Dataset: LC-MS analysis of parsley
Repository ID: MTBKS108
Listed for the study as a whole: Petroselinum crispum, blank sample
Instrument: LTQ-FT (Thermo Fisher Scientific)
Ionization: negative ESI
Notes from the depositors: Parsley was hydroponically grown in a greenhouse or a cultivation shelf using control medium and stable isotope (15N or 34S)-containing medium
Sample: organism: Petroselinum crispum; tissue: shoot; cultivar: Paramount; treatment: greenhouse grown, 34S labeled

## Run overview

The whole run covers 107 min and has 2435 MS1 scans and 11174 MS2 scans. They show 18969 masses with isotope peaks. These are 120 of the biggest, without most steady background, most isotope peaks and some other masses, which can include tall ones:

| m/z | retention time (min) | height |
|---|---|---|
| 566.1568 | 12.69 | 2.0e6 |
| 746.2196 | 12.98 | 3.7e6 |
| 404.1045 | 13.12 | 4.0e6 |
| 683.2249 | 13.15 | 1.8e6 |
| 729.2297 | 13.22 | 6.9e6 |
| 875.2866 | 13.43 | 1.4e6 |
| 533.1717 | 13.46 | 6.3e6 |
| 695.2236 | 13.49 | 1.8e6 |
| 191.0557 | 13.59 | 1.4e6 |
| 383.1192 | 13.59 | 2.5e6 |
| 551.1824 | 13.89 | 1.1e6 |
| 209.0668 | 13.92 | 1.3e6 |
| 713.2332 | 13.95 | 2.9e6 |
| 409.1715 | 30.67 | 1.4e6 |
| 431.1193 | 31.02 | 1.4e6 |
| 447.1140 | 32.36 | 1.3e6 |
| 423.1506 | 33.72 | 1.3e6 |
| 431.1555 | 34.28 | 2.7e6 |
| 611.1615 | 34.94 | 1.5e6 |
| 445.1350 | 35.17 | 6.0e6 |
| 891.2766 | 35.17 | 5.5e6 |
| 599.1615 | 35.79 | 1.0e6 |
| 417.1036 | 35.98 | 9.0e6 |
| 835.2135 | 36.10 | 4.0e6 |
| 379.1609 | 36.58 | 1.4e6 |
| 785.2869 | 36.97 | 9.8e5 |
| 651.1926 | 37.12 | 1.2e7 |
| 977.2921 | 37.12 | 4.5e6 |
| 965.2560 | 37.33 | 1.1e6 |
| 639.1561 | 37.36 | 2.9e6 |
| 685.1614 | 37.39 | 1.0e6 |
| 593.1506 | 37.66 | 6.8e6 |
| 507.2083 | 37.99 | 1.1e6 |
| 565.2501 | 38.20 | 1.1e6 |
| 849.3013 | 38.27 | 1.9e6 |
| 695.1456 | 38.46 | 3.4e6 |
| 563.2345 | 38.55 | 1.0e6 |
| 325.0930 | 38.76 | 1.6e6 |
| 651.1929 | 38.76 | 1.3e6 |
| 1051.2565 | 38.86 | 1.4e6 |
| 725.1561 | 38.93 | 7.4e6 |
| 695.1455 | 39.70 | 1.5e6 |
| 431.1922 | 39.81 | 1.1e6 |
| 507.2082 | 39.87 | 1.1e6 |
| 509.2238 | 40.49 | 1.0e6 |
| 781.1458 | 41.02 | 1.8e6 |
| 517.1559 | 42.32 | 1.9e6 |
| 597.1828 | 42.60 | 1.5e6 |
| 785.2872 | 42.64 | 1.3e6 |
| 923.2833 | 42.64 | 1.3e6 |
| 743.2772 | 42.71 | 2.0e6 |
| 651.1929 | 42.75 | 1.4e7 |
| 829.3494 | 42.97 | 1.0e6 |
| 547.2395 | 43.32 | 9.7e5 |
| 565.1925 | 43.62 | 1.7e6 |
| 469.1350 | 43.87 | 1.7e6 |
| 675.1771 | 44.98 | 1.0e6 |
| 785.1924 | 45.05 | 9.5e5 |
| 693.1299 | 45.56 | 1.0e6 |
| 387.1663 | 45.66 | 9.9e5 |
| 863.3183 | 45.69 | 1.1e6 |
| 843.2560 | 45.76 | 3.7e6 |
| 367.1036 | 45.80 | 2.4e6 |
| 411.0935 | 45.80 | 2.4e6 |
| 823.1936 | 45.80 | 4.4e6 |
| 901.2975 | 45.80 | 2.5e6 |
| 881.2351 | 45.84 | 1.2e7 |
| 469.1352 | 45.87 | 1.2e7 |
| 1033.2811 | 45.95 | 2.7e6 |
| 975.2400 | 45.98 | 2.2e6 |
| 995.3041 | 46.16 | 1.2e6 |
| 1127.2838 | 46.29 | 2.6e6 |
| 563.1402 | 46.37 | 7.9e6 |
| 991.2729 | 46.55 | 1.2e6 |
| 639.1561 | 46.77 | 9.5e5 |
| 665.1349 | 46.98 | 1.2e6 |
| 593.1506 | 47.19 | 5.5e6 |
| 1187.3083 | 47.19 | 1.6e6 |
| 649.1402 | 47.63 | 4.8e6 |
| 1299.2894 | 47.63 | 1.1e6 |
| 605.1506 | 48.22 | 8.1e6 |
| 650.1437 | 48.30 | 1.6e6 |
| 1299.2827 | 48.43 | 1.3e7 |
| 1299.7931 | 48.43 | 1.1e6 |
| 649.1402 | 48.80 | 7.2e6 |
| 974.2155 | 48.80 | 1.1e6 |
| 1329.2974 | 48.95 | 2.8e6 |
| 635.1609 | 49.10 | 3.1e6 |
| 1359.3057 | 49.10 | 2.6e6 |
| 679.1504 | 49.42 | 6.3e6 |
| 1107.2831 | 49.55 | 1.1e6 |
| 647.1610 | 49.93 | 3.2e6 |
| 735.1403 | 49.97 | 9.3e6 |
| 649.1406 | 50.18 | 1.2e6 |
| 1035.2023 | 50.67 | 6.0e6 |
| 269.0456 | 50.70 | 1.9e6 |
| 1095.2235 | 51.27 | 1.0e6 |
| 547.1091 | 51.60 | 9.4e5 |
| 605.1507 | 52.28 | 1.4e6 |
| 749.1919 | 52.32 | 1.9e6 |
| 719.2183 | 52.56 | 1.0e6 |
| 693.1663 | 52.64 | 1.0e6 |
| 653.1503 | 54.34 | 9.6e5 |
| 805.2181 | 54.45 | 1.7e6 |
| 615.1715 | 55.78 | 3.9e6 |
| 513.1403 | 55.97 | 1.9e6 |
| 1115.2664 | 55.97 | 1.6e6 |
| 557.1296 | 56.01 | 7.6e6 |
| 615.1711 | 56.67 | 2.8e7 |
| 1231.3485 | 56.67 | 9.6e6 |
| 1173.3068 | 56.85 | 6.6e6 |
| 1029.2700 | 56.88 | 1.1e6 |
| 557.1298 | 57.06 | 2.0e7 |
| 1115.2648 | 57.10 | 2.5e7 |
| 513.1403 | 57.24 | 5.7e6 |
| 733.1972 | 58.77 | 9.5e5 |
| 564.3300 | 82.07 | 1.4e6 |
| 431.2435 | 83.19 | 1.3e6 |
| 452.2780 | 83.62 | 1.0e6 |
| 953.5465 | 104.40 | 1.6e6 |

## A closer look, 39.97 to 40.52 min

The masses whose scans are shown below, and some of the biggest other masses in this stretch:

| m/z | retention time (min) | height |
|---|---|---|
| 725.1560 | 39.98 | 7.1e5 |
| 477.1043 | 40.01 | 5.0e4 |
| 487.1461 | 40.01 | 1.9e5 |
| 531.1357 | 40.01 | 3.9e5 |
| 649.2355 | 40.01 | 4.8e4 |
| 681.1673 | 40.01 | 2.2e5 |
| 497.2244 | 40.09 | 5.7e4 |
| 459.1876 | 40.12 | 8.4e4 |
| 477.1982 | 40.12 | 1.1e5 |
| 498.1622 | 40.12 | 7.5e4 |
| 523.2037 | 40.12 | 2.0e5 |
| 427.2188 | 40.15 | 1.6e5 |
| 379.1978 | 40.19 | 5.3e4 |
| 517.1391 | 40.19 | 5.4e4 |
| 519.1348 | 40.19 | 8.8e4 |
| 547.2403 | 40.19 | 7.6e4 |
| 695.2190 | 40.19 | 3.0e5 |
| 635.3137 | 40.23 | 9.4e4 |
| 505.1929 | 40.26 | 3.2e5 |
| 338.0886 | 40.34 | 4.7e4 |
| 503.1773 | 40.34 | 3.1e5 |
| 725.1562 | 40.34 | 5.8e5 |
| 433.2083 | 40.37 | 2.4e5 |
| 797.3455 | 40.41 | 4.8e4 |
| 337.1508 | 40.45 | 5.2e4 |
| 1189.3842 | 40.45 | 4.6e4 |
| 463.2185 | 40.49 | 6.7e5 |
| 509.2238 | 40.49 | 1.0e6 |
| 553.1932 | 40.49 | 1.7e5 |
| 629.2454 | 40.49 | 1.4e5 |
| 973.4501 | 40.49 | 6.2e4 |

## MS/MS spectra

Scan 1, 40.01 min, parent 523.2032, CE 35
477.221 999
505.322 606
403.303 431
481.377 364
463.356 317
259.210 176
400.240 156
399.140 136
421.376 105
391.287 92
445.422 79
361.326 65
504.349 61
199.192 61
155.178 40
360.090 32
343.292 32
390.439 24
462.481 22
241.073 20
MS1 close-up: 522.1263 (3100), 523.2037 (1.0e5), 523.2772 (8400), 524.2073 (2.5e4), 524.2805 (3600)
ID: Ion formula probably C22H35O14-. This scan alone may not settle the call. Much of the strong signal is not assigned to this ion.

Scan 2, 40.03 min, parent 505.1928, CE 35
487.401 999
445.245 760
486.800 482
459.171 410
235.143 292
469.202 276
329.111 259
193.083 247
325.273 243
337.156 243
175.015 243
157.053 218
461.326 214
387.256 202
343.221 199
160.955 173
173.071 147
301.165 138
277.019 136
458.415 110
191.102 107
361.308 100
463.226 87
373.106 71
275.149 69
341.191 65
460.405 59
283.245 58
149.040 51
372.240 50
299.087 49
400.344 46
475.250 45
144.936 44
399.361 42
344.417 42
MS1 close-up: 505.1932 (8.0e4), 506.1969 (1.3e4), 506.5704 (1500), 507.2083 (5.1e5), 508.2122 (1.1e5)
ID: Ion formula C22H33O13-; adduct and structure open. This scan alone may not settle the call. Much of the strong signal is not assigned to this ion.

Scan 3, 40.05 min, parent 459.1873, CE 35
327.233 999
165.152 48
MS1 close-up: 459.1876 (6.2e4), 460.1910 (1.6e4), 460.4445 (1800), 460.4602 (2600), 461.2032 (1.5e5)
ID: Ion formula probably C21H31O11-. This ion alone may not settle the call. Much of the strong signal is not assigned to this ion.

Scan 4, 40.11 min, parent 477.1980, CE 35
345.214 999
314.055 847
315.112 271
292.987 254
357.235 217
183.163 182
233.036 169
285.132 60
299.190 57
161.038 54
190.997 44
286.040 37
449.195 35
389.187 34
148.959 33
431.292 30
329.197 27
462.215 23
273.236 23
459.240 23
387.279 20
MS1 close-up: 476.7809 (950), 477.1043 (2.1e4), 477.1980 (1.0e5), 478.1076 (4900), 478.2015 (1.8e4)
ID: Ion formula probably C21H33O12-. This ion alone may not settle the call. Much of the strong signal is not assigned to this ion.

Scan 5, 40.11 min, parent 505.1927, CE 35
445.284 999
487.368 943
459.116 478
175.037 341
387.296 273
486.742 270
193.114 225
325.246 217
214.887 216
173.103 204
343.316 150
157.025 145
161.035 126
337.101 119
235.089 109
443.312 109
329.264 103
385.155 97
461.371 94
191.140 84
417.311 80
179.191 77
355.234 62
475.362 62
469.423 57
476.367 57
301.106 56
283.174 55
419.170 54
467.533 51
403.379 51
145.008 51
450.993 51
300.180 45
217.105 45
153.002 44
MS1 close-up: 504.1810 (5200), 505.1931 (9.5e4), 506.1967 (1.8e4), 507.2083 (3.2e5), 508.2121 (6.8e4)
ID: Ion formula C22H33O13-; adduct and structure open. This scan alone may not settle the call. Much of the strong signal is not assigned to this ion.

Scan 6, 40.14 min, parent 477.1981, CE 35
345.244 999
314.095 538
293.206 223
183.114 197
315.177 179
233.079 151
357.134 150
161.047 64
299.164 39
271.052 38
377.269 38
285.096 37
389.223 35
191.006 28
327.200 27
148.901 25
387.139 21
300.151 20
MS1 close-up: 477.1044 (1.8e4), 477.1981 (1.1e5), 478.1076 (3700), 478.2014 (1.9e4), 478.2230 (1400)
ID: Ion formula probably C21H33O12-. This ion alone may not settle the call. Much of the strong signal is not assigned to this ion.

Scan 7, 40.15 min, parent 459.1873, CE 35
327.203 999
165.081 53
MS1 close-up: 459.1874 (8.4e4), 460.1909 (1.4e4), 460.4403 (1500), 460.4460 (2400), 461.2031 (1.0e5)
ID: Ion formula probably C21H31O11-. This ion alone may not settle the call. Much of the strong signal is not assigned to this ion.

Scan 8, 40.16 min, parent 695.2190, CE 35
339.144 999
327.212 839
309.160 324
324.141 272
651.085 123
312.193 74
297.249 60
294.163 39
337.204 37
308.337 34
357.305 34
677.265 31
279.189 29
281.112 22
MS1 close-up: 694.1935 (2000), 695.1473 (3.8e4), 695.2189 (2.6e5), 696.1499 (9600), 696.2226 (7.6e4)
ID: Candidate ion formulas, none certain: C24H45N2O17P2- 0.23. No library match.

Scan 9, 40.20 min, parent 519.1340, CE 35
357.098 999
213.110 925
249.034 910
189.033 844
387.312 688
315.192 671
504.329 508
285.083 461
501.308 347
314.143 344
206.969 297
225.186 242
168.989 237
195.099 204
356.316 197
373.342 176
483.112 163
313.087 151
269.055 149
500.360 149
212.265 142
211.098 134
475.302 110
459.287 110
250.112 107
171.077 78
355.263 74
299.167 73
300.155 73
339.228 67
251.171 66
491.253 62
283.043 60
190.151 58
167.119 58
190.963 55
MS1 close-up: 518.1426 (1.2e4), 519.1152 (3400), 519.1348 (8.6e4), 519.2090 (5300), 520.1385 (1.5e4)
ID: Mass differences fit 2 H2O to 483.112. No confident formula. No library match.

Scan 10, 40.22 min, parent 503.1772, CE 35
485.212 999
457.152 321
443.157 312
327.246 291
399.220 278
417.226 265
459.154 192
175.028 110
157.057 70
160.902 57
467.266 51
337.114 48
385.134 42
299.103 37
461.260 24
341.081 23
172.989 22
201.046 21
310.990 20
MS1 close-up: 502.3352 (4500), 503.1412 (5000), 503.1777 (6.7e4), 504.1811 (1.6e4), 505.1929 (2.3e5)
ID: Ion formula probably C22H31O13-. Much of the strong signal is not assigned to this ion.

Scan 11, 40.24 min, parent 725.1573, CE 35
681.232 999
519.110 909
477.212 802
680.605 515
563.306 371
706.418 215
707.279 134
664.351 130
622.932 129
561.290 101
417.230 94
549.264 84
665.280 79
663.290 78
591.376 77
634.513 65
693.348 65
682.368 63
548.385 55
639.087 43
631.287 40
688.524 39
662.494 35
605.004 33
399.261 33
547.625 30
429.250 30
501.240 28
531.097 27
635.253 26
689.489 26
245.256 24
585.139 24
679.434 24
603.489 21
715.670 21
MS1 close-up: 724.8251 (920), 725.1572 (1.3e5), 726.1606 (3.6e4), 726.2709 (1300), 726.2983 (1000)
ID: Ion formula probably C31H33O20-. Much of the strong signal is not assigned to this ion.

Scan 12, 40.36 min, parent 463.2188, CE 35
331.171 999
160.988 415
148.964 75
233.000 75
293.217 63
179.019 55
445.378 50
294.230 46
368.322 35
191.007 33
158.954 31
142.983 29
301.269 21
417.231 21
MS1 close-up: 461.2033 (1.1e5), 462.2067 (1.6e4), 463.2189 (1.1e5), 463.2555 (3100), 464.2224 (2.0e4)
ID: Ion formula probably C21H35O11-. This ion alone may not settle the call. Much of the strong signal is not assigned to this ion.

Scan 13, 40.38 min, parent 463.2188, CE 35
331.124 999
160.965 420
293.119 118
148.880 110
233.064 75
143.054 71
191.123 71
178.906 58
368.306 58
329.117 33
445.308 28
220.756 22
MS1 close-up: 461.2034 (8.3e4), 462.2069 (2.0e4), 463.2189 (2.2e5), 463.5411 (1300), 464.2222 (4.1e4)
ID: C21H35O11-; most likely C21H36O11 as [M-H]-. No structure assigned. This ion alone may not settle the call. (p = 0.73).
Assigned peaks:
  331.124 = C11H23O11-

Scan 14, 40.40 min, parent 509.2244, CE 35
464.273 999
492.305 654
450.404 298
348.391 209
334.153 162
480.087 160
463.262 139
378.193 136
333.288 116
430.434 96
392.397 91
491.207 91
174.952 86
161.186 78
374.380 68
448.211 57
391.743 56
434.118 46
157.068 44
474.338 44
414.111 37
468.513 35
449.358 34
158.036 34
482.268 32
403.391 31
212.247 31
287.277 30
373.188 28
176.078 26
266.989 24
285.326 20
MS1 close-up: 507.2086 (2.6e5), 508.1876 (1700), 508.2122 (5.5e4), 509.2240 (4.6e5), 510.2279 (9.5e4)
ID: Comes out with scan 13, and the two masses fit one molecule, C21H36O11, as [M-H]- there and [M+HCOO]- here. So this ion is probably C22H37O13-.

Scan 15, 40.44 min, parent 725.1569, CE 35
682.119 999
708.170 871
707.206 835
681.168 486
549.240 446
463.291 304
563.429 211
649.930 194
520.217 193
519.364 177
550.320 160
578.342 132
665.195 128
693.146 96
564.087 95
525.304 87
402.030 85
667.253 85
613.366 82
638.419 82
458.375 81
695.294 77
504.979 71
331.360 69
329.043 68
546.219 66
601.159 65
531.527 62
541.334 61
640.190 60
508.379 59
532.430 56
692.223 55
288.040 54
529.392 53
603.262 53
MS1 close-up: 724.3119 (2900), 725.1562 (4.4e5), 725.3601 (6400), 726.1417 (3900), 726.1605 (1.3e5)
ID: Ion formula probably C31H33O20-. Much of the strong signal is not assigned to this ion.

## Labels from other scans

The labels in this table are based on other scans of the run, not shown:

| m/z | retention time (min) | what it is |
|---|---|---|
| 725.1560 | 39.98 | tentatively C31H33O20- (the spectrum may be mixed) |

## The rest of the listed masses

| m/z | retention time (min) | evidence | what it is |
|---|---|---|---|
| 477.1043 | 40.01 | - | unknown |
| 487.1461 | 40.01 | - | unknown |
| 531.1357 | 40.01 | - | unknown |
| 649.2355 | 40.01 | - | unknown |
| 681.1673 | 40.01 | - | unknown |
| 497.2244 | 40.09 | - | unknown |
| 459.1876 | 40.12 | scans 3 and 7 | tentatively C21H31O11- (the spectrum may be mixed) |
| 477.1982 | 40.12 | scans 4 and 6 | tentatively C21H33O12- (the spectrum may be mixed) |
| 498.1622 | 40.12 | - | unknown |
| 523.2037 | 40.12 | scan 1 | tentatively C22H35O14- (the spectrum may be mixed) |
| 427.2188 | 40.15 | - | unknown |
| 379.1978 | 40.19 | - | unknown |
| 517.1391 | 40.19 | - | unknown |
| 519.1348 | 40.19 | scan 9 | unknown |
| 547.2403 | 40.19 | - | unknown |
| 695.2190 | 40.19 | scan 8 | unknown |
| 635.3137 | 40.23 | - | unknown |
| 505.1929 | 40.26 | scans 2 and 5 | probably C22H33O13- (the spectrum may be mixed) |
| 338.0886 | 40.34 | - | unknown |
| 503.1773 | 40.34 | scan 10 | tentatively C22H31O13- (the spectrum may be mixed) |
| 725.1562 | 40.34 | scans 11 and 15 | tentatively C31H33O20- (the spectrum may be mixed) |
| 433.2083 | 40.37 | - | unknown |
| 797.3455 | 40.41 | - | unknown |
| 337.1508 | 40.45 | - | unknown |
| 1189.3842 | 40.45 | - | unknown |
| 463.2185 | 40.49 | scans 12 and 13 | probably C21H36O11 [M-H]- |
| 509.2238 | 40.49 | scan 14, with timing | probably [M+HCOO]- of the molecule that gives 463.2185 (C21H36O11) |
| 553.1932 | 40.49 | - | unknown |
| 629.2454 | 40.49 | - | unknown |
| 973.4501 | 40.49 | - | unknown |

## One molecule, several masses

- At 40.49 min, 2 masses probably come from one molecule, C21H36O11: 463.2185 [M-H]- and 509.2238 [M+HCOO]-.